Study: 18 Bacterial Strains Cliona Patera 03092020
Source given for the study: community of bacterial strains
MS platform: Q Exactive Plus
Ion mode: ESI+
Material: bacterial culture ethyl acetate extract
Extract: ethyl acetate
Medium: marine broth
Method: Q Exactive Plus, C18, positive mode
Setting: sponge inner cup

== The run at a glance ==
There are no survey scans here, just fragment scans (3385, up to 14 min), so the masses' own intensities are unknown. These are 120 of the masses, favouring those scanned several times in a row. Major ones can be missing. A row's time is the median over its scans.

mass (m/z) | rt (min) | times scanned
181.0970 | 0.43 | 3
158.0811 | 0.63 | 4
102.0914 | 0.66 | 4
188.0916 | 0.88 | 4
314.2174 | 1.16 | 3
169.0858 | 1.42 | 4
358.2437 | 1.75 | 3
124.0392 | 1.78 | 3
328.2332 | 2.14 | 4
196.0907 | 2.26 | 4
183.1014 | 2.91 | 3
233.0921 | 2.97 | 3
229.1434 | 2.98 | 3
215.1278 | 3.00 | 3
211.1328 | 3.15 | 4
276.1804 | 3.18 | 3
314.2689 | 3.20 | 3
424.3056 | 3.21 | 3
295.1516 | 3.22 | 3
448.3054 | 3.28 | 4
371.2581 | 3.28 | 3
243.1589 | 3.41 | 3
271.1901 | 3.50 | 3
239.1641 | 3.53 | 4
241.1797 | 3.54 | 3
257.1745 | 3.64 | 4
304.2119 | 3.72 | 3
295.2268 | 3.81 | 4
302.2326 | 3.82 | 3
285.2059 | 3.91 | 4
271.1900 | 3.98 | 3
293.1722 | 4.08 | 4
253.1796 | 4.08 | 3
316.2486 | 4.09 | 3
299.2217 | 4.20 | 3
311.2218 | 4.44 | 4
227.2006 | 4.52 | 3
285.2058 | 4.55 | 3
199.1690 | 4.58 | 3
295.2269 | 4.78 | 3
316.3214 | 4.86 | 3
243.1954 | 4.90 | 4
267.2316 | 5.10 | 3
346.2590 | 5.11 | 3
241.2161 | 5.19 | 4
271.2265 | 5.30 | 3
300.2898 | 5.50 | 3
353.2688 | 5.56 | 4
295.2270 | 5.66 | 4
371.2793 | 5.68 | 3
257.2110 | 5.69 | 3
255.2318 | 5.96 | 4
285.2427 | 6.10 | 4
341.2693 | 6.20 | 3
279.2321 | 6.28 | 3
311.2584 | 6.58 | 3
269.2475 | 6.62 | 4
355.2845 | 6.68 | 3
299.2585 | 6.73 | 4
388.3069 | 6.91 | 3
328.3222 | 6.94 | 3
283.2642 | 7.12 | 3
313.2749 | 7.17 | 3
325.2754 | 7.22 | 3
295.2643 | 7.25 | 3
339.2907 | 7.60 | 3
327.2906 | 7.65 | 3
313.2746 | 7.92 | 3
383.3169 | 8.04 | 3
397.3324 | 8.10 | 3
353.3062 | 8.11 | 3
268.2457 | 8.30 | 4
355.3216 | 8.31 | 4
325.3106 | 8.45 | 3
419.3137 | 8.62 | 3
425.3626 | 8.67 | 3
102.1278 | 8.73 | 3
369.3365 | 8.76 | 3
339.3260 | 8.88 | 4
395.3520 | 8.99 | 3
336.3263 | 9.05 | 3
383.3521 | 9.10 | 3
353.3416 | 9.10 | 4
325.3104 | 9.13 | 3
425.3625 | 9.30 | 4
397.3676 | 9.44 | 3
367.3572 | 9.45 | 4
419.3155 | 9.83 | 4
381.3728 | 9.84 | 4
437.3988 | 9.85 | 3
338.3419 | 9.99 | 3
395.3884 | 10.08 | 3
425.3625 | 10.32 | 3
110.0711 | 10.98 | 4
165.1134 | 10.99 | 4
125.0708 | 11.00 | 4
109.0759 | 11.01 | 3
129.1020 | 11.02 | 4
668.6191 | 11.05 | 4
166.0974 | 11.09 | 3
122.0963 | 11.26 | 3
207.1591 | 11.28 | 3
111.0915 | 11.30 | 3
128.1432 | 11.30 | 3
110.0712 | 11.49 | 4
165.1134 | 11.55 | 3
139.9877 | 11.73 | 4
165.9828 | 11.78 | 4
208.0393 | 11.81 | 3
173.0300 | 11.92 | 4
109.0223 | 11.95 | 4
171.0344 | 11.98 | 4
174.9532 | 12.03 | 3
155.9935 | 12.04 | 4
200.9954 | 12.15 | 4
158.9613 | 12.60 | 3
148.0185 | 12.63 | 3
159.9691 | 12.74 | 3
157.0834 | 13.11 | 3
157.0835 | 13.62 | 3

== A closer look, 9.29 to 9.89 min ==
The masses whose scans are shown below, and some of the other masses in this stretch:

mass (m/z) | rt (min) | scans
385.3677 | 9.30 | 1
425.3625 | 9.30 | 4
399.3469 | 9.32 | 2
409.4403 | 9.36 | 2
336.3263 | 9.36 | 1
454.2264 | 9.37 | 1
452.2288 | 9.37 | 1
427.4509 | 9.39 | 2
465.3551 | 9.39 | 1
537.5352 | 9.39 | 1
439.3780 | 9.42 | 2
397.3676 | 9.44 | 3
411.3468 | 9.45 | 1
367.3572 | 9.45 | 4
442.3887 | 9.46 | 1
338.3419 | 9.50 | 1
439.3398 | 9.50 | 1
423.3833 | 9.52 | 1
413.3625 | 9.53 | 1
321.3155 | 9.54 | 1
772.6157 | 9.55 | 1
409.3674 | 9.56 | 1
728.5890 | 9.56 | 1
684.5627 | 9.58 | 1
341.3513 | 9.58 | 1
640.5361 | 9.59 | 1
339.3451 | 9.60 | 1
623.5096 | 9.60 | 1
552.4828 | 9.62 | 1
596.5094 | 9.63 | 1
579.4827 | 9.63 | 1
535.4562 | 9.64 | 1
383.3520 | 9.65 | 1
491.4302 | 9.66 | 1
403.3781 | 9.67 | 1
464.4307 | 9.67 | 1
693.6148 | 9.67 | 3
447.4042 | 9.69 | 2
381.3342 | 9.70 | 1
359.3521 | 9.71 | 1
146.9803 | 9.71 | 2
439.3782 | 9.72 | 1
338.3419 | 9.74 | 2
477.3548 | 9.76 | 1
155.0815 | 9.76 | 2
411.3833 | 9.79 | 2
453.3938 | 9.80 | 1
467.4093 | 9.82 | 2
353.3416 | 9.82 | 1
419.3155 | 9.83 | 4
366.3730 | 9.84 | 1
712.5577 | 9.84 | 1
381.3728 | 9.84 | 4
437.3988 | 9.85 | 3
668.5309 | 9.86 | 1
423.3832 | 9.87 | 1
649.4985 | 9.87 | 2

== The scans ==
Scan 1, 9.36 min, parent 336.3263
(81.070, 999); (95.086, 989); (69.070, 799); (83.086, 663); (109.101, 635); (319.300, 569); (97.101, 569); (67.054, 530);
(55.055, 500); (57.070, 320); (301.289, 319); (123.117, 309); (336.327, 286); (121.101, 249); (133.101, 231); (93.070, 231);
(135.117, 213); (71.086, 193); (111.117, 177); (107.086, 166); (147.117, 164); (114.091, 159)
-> The ion is C22H42NO+. Estimated probability 0.99.
Fragment ions: 55.055 C4H7+; 57.070 C4H9+; 67.054 C5H7+; 69.070 C5H9+; 71.086 C5H11+; 81.070 C6H9+; 83.086 C6H11+; 93.070 C7H9+; 95.086 C7H11+; 97.101 C7H13+; 107.086 C8H11+; 109.101 C8H13+; 111.117 C8H15+; 114.091 C6H12NO+; 123.117 C9H15+; 133.101 C10H13+; 135.117 C10H15+; 147.117 C11H15+; 301.289 C22H37+; 319.300 C22H39O+; 336.327 precursor

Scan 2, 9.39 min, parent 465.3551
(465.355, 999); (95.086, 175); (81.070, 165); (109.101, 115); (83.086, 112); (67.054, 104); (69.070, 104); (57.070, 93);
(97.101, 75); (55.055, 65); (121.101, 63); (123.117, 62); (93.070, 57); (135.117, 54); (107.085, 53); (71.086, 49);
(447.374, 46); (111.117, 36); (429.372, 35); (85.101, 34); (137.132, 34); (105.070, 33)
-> The ion is C26H50NaO5+. Another ion of the same compound would help confirm this. Estimated probability 0.96.
Fragment ions: 55.055 C4H7+; 57.070 C4H9+; 67.054 C5H7+; 69.070 C5H9+; 71.086 C5H11+; 81.070 C6H9+; 83.086 C6H11+; 85.101 C6H13+; 93.070 C7H9+; 95.086 C7H11+; 97.101 C7H13+; 105.070 C8H9+; 107.085 C8H11+; 109.101 C8H13+; 111.117 C8H15+; 123.117 C9H15+; 135.117 C10H15+; 137.132 C10H17+; 465.355 precursor

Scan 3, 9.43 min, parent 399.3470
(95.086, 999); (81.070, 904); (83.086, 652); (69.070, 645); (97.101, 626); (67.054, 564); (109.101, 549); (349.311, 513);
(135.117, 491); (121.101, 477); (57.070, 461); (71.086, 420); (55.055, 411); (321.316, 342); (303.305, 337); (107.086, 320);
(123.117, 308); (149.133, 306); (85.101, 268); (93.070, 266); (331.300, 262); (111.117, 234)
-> Ion C24H47O4+, likely [M+H]+ of C24H46O4; structure open. Estimated probability 0.95.
Fragment ions: 55.055 C4H7+; 57.070 C4H9+; 67.054 C5H7+; 69.070 C5H9+; 71.086 C5H11+; 81.070 C6H9+; 83.086 C6H11+; 85.101 C6H13+; 93.070 C7H9+; 95.086 C7H11+; 97.101 C7H13+; 107.086 C8H11+; 109.101 C8H13+; 111.117 C8H15+; 123.117 C9H15+; 135.117 C10H15+; 149.133 C11H17+; 303.305 C22H39+; 321.316 C22H41O+; 331.300 C23H39O+; 349.311 C23H41O2+
Possible structures for C24H46O4 [M+H]+ (probability): 50% Tetracosanedioic acid, O=C(O)CCCCCCCCCCCCCCCCCCCCCCC(=O)O; 50% something else

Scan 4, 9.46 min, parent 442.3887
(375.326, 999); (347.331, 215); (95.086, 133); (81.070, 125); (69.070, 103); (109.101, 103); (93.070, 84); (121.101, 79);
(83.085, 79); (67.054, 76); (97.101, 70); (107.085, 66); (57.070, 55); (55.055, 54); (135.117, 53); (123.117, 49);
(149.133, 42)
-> Ion C26H52NO4+, likely [M+NH4]+ of C26H48O4; structure open. Estimated probability 0.97.
Fragment ions: 55.055 C4H7+; 57.070 C4H9+; 67.054 C5H7+; 69.070 C5H9+; 81.070 C6H9+; 83.085 C6H11+; 93.070 C7H9+; 95.086 C7H11+; 97.101 C7H13+; 107.085 C8H11+; 109.101 C8H13+; 123.117 C9H15+; 135.117 C10H15+; 149.133 C11H17+; 347.331 C24H43O+; 375.326 C25H43O2+

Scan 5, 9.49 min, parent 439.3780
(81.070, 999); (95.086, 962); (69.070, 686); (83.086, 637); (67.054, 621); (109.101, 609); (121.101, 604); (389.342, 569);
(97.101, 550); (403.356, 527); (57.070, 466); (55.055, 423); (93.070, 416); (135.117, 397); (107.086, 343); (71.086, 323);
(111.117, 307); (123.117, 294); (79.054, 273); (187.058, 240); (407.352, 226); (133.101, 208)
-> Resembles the [M+H]+ spectrum of MG 24:1 (m/z 441.3938); the precursor differs by -H2. That gives C27H50O4 ([M+H]+). Suggests two fewer hydrogens (one more ring or double bond). The scaffold is a hypothesis.
Fragment ions: 55.055 C4H7+; 57.070 C4H9+; 67.054 C5H7+; 69.070 C5H9+; 71.086 C5H11+; 79.054 C6H7+; 81.070 C6H9+; 83.086 C6H11+; 93.070 C7H9+; 95.086 C7H11+; 97.101 C7H13+; 107.086 C8H11+; 109.101 C8H13+; 111.117 C8H15+; 123.117 C9H15+; 133.101 C10H13+; 135.117 C10H15+

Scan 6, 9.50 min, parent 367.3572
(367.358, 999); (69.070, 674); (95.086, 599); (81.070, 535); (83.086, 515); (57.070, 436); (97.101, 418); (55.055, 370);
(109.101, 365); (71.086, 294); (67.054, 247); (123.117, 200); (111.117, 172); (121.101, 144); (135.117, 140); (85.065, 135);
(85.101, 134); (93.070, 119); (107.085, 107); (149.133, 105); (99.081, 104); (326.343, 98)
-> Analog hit: FA 22:1 | [M+H]+ | delta +28.0313 | +C2H4. Formula C24H46O2, [M+H]+. Likely change: C2H4 more (chain two carbons longer, or two methyls).
Fragment ions: 55.055 C4H7+; 57.070 C4H9+; 67.054 C5H7+; 69.070 C5H9+; 71.086 C5H11+; 81.070 C6H9+; 83.086 C6H11+; 85.065 C5H9O+; 85.101 C6H13+; 93.070 C7H9+; 95.086 C7H11+; 97.101 C7H13+; 99.081 C6H11O+; 107.085 C8H11+; 109.101 C8H13+; 111.117 C8H15+; 123.117 C9H15+; 135.117 C10H15+; 149.133 C11H17+; 367.358 precursor

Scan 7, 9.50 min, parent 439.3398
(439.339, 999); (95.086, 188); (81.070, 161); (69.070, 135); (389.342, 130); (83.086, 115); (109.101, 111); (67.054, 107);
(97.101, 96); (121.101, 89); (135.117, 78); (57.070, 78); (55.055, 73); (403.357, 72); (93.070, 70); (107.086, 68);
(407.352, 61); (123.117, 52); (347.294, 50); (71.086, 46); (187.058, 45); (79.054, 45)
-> The ion is C24H48NaO5+. Another ion of the same compound would help confirm this. Estimated probability 0.90.
Fragment ions: 55.055 C4H7+; 57.070 C4H9+; 67.054 C5H7+; 69.070 C5H9+; 71.086 C5H11+; 79.054 C6H7+; 81.070 C6H9+; 83.086 C6H11+; 93.070 C7H9+; 95.086 C7H11+; 97.101 C7H13+; 107.086 C8H11+; 109.101 C8H13+; 123.117 C9H15+; 135.117 C10H15+; 187.058 C6H12NaO5+; 347.294 C23H39O2+; 439.339 precursor

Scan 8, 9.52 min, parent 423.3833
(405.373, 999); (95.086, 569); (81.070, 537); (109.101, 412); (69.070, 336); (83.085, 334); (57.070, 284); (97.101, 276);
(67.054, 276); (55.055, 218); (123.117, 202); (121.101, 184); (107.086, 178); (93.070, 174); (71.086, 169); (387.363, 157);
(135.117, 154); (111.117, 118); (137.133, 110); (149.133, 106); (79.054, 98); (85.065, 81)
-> The ion is C27H51O3+. Estimated probability 0.98.
Fragment ions: 55.055 C4H7+; 57.070 C4H9+; 67.054 C5H7+; 69.070 C5H9+; 71.086 C5H11+; 79.054 C6H7+; 81.070 C6H9+; 83.085 C6H11+; 85.065 C5H9O+; 93.070 C7H9+; 95.086 C7H11+; 97.101 C7H13+; 107.086 C8H11+; 109.101 C8H13+; 111.117 C8H15+; 123.117 C9H15+; 135.117 C10H15+; 137.133 C10H17+; 149.133 C11H17+; 387.363 C27H47O+; 405.373 C27H49O2+

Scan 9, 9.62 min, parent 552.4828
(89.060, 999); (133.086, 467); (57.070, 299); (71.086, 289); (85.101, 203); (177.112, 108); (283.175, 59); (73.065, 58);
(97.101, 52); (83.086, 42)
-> Tentatively CCCCCCCCCCCCCCCCCCOCCOCCOCCOCCOCCOCCO or a related isomer (C30H62O7, [M+NH4]+). Estimated probability 0.67.
Fragment ions: 57.070 C4H9+; 71.086 C5H11+; 73.065 C4H9O+; 83.086 C6H11+; 85.101 C6H13+; 97.101 C7H13+; 283.175 C12H27O7+

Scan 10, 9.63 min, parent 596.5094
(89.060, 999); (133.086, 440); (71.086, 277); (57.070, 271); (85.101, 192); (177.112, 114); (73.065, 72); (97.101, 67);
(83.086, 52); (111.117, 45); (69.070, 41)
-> Tentatively CCCCCCCCCCCCCCCCCCOCCOCCOCCOCCOCCOCCOCCO or a related isomer (C32H66O8, [M+NH4]+). Estimated probability 0.51. Likely class: Organooxygen compounds.
Fragment ions: 57.070 C4H9+; 69.070 C5H9+; 71.086 C5H11+; 73.065 C4H9O+; 83.086 C6H11+; 85.101 C6H13+; 97.101 C7H13+; 111.117 C8H15+

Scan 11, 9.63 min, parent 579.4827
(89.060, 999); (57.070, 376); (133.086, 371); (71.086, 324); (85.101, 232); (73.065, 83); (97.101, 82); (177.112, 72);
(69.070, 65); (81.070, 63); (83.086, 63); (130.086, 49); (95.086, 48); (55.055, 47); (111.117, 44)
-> Elutes with scan 10, and the two masses fit one molecule, C32H66O8, as [M+NH4]+ there and [M+H]+ here. That would make the ion C32H67O8+.
Fragment ions: 55.055 C4H7+; 57.070 C4H9+; 69.070 C5H9+; 71.086 C5H11+; 73.065 C4H9O+; 81.070 C6H9+; 83.086 C6H11+; 85.101 C6H13+; 95.086 C7H11+; 97.101 C7H13+; 111.117 C8H15+

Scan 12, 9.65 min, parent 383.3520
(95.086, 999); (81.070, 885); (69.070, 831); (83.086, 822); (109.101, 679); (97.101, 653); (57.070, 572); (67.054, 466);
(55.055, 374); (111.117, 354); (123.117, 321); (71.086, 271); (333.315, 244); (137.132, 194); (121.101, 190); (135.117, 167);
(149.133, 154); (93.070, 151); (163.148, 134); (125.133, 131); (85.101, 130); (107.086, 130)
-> Tentatively the lipid FA 24:1;O (C24H46O3, [M+H]+). Estimated probability 0.58.
Fragment ions: 55.055 C4H7+; 57.070 C4H9+; 67.054 C5H7+; 69.070 C5H9+; 71.086 C5H11+; 81.070 C6H9+; 83.086 C6H11+; 85.101 C6H13+; 93.070 C7H9+; 95.086 C7H11+; 97.101 C7H13+; 107.086 C8H11+; 109.101 C8H13+; 111.117 C8H15+; 123.117 C9H15+; 125.133 C9H17+; 135.117 C10H15+; 137.132 C10H17+; 149.133 C11H17+; 163.148 C12H19+; 333.315 C23H41O+

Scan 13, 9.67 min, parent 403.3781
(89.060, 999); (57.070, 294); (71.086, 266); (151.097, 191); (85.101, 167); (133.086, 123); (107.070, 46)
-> [M+H]+ of C24H50O4; probably 2-[2-(2-octadecoxyethoxy)ethoxy]ethanol, CCCCCCCCCCCCCCCCCCOCCOCCOCCO or a near isomer. Estimated probability 0.72. Likely class: Organooxygen compounds.
Fragment ions: 57.070 C4H9+; 71.086 C5H11+; 85.101 C6H13+; 107.070 C4H11O3+; 151.097 C6H15O4+

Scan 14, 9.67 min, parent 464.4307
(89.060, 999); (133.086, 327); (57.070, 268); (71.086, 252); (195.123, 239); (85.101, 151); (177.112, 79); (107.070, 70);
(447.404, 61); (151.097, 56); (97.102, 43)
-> Tentatively 2-[2-[2-(2-octadecoxyethoxy)ethoxy]ethoxy]ethanol, CCCCCCCCCCCCCCCCCCOCCOCCOCCOCCO or a related isomer (C26H54O5, [M+NH4]+). Estimated probability 0.67. Likely class: Organooxygen compounds.
Fragment ions: 57.070 C4H9+; 71.086 C5H11+; 85.101 C6H13+; 97.102 C7H13+; 107.070 C4H11O3+; 151.097 C6H15O4+; 195.123 C8H19O5+; 447.404 C26H55O5+

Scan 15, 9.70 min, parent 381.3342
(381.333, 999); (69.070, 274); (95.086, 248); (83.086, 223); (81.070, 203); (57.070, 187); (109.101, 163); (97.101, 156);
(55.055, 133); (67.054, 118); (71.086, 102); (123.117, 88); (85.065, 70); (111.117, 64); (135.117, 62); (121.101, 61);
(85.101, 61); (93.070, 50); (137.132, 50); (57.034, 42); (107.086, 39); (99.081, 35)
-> Ranked ion formulas (unconfirmed): C22H46NaO3+, score 0.17. Fragments with one fitting formula: 137.132 C10H17+, 135.117 C10H15+, 123.117 C9H15+, 111.117 C8H15+, 109.101 C8H13+, 107.086 C8H11+, 99.081 C6H11O+, 97.101 C7H13+, 95.086 C7H11+, 93.070 C7H9+, 85.101 C6H13+, 85.065 C5H9O+, 83.086 C6H11+, 81.070 C6H9+, 71.086 C5H11+, 69.070 C5H9+, 67.054 C5H7+, 57.070 C4H9+, 57.034 C3H5O+, 55.055 C4H7+.

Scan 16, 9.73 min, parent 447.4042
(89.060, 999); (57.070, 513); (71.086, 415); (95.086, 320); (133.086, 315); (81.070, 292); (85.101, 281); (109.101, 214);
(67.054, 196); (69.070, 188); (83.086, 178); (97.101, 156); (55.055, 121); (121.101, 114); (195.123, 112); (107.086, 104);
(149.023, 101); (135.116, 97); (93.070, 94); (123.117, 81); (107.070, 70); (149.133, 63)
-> Appears at about the same time as scan 14, and together they fit one molecule, C26H54O5, as [M+NH4]+ there and [M+H]+ here. That would make the ion C26H55O5+.
Fragment ions: 55.055 C4H7+; 57.070 C4H9+; 67.054 C5H7+; 69.070 C5H9+; 71.086 C5H11+; 81.070 C6H9+; 83.086 C6H11+; 85.101 C6H13+; 93.070 C7H9+; 95.086 C7H11+; 97.101 C7H13+; 107.070 C4H11O3+; 107.086 C8H11+; 109.101 C8H13+; 123.117 C9H15+; 135.116 C10H15+; 149.133 C11H17+; 195.123 C8H19O5+
Possible structures for C26H54O5 [M+H]+ (probability): 43% 2-[2-[2-(2-octadecoxyethoxy)ethoxy]ethoxy]ethanol, CCCCCCCCCCCCCCCCCCOCCOCCOCCOCCO; 57% something else

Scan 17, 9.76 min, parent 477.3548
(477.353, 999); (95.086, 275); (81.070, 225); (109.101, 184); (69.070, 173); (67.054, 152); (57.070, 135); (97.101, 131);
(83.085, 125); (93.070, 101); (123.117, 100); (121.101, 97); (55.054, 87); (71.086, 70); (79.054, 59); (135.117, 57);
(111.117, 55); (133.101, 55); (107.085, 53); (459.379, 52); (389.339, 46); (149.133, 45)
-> Ranked ion formulas (unconfirmed): C24H49N2O7+, score 0.15. Fragments with one fitting formula: 149.133 C11H17+, 135.117 C10H15+, 133.101 C10H13+, 123.117 C9H15+, 111.117 C8H15+, 109.101 C8H13+, 107.085 C8H11+, 97.101 C7H13+, 95.086 C7H11+, 93.070 C7H9+, 83.085 C6H11+, 81.070 C6H9+, 79.054 C6H7+, 71.086 C5H11+, 69.070 C5H9+, 67.054 C5H7+, 57.070 C4H9+, 55.054 C4H7+.

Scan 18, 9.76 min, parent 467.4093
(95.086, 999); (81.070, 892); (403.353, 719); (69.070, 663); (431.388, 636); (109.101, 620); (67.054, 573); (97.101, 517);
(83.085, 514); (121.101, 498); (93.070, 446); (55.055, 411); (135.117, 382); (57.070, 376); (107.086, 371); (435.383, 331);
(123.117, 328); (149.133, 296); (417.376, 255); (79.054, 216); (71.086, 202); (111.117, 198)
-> Ion C29H55O4+, likely [M+H]+ of C29H54O4; structure open. Estimated probability 0.88.
Fragment ions: 55.055 C4H7+; 57.070 C4H9+; 67.054 C5H7+; 69.070 C5H9+; 71.086 C5H11+; 79.054 C6H7+; 81.070 C6H9+; 83.085 C6H11+; 93.070 C7H9+; 95.086 C7H11+; 97.101 C7H13+; 107.086 C8H11+; 109.101 C8H13+; 111.117 C8H15+; 123.117 C9H15+; 135.117 C10H15+; 149.133 C11H17+; 431.388 C29H51O2+; 435.383 C28H51O3+

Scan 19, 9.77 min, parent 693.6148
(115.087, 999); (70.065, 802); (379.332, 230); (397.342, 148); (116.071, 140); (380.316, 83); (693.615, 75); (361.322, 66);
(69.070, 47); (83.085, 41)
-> Ion C42H81N2O5+, likely [M+H]+ of C42H80N2O5; structure open. Estimated probability 0.98.
Fragment ions: 69.070 C5H9+; 70.065 C4H8N+; 83.085 C6H11+; 115.087 C5H11N2O+; 116.071 C5H10NO2+; 361.322 C23H41N2O+; 379.332 C23H43N2O2+; 380.316 C23H42NO3+; 397.342 C23H45N2O3+; 693.615 precursor
Possible structures for C42H80N2O5 [M+H]+ (probability): 24% CCCCCCCCCCCCCCCC(CC(=O)NC(CCCN)C(=O)O)OC(=O)CCCCCCCCCC1CC1CCCCCC; 3% CCCCCCCCCC=CCCCCCCCC(=O)OC(CCCCCCCCC)CCCCCCCC(=O)NC(CCCN)C(=O)O; 3% CCCCCCCCC=CCCCCCCCCC(=O)OC(CCCCCCCCCCCCCCC)CC(=O)NC(CCCN)C(=O)O (in silico); 70% something else

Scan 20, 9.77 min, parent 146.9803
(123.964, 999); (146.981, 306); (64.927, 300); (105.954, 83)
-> Probably not a sample metabolite as such: magnesium adduct ion, MgC2H4N2O2Cl+. Estimated probability 0.69.

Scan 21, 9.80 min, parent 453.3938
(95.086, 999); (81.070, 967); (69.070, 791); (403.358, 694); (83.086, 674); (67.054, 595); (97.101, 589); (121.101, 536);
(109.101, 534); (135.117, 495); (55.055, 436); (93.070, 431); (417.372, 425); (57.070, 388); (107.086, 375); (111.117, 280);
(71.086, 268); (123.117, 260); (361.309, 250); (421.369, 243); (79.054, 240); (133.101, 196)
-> Tentatively the lipid FA 27:2;O2 methyl ester (C28H52O4, [M+H]+). Estimated probability 0.59.
Fragment ions: 55.055 C4H7+; 57.070 C4H9+; 67.054 C5H7+; 69.070 C5H9+; 71.086 C5H11+; 79.054 C6H7+; 81.070 C6H9+; 83.086 C6H11+; 93.070 C7H9+; 95.086 C7H11+; 97.101 C7H13+; 107.086 C8H11+; 109.101 C8H13+; 111.117 C8H15+; 123.117 C9H15+; 133.101 C10H13+; 135.117 C10H15+; 403.358 C27H47O2+; 417.372 C28H49O2+; 421.369 C27H49O3+

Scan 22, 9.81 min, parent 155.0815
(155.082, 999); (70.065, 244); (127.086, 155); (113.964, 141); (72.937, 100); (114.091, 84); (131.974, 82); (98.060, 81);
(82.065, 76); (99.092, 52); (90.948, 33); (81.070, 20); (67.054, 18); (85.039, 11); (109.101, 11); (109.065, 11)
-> [M+H]+ of C7H10N2O2; probably Cyclo-prolylglycine, O=C1NCC(=O)N2CCCC12 or a near isomer. Estimated probability 0.74.
Fragment ions: 67.054 C5H7+; 70.065 C4H8N+; 81.070 C6H9+; 82.065 C5H8N+; 85.039 C3H5N2O+; 98.060 C5H8NO+; 99.092 C5H11N2+; 127.086 C6H11N2O+; 155.082 precursor

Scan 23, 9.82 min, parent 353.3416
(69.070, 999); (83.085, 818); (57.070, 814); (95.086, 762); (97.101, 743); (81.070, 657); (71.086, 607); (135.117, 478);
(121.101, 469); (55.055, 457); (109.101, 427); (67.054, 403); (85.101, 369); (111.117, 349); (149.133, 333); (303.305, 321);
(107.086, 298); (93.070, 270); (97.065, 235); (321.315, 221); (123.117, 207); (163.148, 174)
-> Probably FA 23:1, C23H44O2, as [M+H]+. Estimated probability 0.83.
Fragment ions: 55.055 C4H7+; 57.070 C4H9+; 67.054 C5H7+; 69.070 C5H9+; 71.086 C5H11+; 81.070 C6H9+; 83.085 C6H11+; 85.101 C6H13+; 93.070 C7H9+; 95.086 C7H11+; 97.065 C6H9O+; 97.101 C7H13+; 107.086 C8H11+; 109.101 C8H13+; 111.117 C8H15+; 123.117 C9H15+; 135.117 C10H15+; 149.133 C11H17+; 163.148 C12H19+; 303.305 C22H39+; 321.315 C22H41O+

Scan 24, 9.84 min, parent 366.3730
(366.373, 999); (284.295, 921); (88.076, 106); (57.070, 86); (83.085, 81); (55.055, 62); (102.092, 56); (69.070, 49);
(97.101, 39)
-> Tentatively N-cyclohexyloctadecanamide, CCCCCCCCCCCCCCCCCC(=O)NC1CCCCC1 or a related isomer (C24H47NO, [M+H]+). Estimated probability 0.70.
Fragment ions: 55.055 C4H7+; 57.070 C4H9+; 69.070 C5H9+; 83.085 C6H11+; 88.076 C4H10NO+; 97.101 C7H13+; 102.092 C5H12NO+; 284.295 C18H38NO+; 366.373 precursor

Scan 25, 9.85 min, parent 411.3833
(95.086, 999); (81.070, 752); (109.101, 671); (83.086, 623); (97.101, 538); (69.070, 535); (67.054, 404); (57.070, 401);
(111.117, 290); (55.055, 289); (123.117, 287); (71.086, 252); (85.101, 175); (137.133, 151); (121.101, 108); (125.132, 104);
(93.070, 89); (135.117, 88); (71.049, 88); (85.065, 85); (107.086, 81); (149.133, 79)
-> Tentatively the lipid FA 26:1;O (C26H50O3, [M+H]+). Estimated probability 0.53.
Fragment ions: 55.055 C4H7+; 57.070 C4H9+; 67.054 C5H7+; 69.070 C5H9+; 71.049 C4H7O+; 71.086 C5H11+; 81.070 C6H9+; 83.086 C6H11+; 85.065 C5H9O+; 85.101 C6H13+; 93.070 C7H9+; 95.086 C7H11+; 97.101 C7H13+; 107.086 C8H11+; 109.101 C8H13+; 111.117 C8H15+; 123.117 C9H15+; 125.132 C9H17+; 135.117 C10H15+; 137.133 C10H17+; 149.133 C11H17+

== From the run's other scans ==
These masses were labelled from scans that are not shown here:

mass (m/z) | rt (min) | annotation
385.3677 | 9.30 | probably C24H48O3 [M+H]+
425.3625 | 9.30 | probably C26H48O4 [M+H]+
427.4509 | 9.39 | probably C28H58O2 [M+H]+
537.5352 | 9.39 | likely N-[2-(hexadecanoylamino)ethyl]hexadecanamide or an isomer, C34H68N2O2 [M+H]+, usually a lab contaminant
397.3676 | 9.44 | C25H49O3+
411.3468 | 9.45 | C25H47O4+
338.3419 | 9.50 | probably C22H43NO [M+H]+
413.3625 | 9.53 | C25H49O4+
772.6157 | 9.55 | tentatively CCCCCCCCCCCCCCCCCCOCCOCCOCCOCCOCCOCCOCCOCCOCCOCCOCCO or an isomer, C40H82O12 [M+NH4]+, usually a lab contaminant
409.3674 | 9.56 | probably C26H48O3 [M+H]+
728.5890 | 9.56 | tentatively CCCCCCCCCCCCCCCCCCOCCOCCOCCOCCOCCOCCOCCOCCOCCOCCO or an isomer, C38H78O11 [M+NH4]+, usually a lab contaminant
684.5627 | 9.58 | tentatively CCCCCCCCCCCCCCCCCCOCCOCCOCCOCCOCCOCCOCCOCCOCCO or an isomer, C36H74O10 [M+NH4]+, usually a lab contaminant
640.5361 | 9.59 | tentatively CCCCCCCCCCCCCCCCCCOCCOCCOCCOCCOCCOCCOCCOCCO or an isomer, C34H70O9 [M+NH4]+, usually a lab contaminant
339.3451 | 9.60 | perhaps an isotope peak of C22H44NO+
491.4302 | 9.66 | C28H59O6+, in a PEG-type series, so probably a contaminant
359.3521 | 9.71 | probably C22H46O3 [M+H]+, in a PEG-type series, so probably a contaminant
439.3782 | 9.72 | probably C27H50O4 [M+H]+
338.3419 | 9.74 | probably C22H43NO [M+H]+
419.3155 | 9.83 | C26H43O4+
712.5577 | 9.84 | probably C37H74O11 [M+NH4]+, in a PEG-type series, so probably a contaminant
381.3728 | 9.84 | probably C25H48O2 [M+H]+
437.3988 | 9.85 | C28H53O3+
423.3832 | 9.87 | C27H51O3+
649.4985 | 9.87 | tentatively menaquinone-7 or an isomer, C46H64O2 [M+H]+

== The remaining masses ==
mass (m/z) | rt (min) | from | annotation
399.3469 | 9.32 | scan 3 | probably C24H46O4 [M+H]+
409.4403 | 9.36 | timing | probably [M+H-H2O]+ of the molecule that gives 427.4509 (C28H58O2)
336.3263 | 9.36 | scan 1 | C22H42NO+
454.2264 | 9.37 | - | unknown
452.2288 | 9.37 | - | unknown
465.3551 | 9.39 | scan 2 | probably C26H50NaO5+
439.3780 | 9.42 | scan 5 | probably C27H50O4 [M+H]+
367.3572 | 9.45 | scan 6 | probably C24H46O2 [M+H]+
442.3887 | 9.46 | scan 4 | probably C26H48O4 [M+NH4]+
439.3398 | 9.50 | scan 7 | probably C24H48NaO5+
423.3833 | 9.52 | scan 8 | C27H51O3+
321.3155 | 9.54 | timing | probably [M+H-NH3]+ of the molecule that gives 338.3419 (C22H43NO)
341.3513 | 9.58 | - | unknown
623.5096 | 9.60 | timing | probably [M+H]+ of the molecule that gives 640.5361 (tentatively CCCCCCCCCCCCCCCCCCOCCOCCOCCOCCOCCOCCOCCOCCO or an isomer), usually a lab contaminant
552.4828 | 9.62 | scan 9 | tentatively CCCCCCCCCCCCCCCCCCOCCOCCOCCOCCOCCOCCO or an isomer, C30H62O7 [M+NH4]+, usually a lab contaminant
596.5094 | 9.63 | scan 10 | tentatively CCCCCCCCCCCCCCCCCCOCCOCCOCCOCCOCCOCCOCCO or an isomer, C32H66O8 [M+NH4]+, usually a lab contaminant
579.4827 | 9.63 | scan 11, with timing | probably [M+H]+ of the molecule that gives 596.5094 (tentatively CCCCCCCCCCCCCCCCCCOCCOCCOCCOCCOCCOCCOCCO or an isomer), usually a lab contaminant
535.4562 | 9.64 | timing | probably [M+H]+ of the molecule that gives 552.4828 (tentatively CCCCCCCCCCCCCCCCCCOCCOCCOCCOCCOCCOCCO or an isomer), usually a lab contaminant
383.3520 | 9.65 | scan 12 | tentatively FA 24:1;O, C24H46O3 [M+H]+
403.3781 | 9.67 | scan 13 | likely 2-[2-(2-octadecoxyethoxy)ethoxy]ethanol or an isomer, C24H50O4 [M+H]+, usually a lab contaminant
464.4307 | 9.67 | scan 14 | tentatively 2-[2-[2-(2-octadecoxyethoxy)ethoxy]ethoxy]ethanol or an isomer, C26H54O5 [M+NH4]+, usually a lab contaminant
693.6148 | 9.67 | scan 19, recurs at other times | probably C42H80N2O5 [M+H]+ (perhaps background, or a peak's tail)
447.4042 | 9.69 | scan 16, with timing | probably [M+H]+ of the molecule that gives 464.4307 (C26H54O5), usually a lab contaminant
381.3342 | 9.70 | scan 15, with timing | probably [M+Na]+ of the molecule that gives 359.3521 (C22H46O3), in a PEG-type series, so probably a contaminant
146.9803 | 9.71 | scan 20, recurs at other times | probably a magnesium adduct ion (perhaps background, or a peak's tail)
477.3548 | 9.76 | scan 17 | unknown
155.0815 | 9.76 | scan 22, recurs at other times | likely Cyclo-prolylglycine or an isomer, C7H10N2O2 [M+H]+ (perhaps background, or a peak's tail)
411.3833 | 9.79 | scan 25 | tentatively FA 26:1;O, C26H50O3 [M+H]+
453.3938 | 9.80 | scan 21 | tentatively FA 27:2;O2 methyl ester, C28H52O4 [M+H]+
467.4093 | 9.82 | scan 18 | probably C29H54O4 [M+H]+
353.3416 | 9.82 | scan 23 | likely FA 23:1, C23H44O2 [M+H]+
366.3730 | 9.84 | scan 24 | tentatively N-cyclohexyloctadecanamide or an isomer, C24H47NO [M+H]+, usually a lab contaminant
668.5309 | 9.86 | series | likely a PEG-type polymer or detergent, in a series with steps of C2H4O

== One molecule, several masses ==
- At 9.39 min, 2 masses probably come from one molecule, C28H58O2: 427.4509 [M+H]+ and 409.4403 [M+H-H2O]+.
- At 9.50 min, 2 masses probably come from one molecule, C22H43NO: 338.3419 [M+H]+ and 321.3155 [M+H-NH3]+.
- At 9.59 min, 2 masses probably come from one molecule, tentatively CCCCCCCCCCCCCCCCCCOCCOCCOCCOCCOCCOCCOCCOCCO or an isomer (C34H70O9), usually a lab contaminant: 640.5361 [M+NH4]+ and 623.5096 [M+H]+.
- At 9.62 min, 2 masses probably come from one molecule, tentatively CCCCCCCCCCCCCCCCCCOCCOCCOCCOCCOCCOCCO or an isomer (C30H62O7), usually a lab contaminant: 552.4828 [M+NH4]+ and 535.4562 [M+H]+.
- At 9.63 min, 2 masses probably come from one molecule, tentatively CCCCCCCCCCCCCCCCCCOCCOCCOCCOCCOCCOCCOCCO or an isomer (C32H66O8), usually a lab contaminant: 596.5094 [M+NH4]+ and 579.4827 [M+H]+.
- At 9.67 min, 2 masses probably come from one molecule, tentatively 2-[2-[2-(2-octadecoxyethoxy)ethoxy]ethoxy]ethanol or an isomer (C26H54O5), usually a lab contaminant: 464.4307 [M+NH4]+ and 447.4042 [M+H]+.
- At 9.71 min, 2 masses probably come from one molecule, C22H46O3, in a PEG-type series, so probably a contaminant: 359.3521 [M+H]+ and 381.3342 [M+Na]+.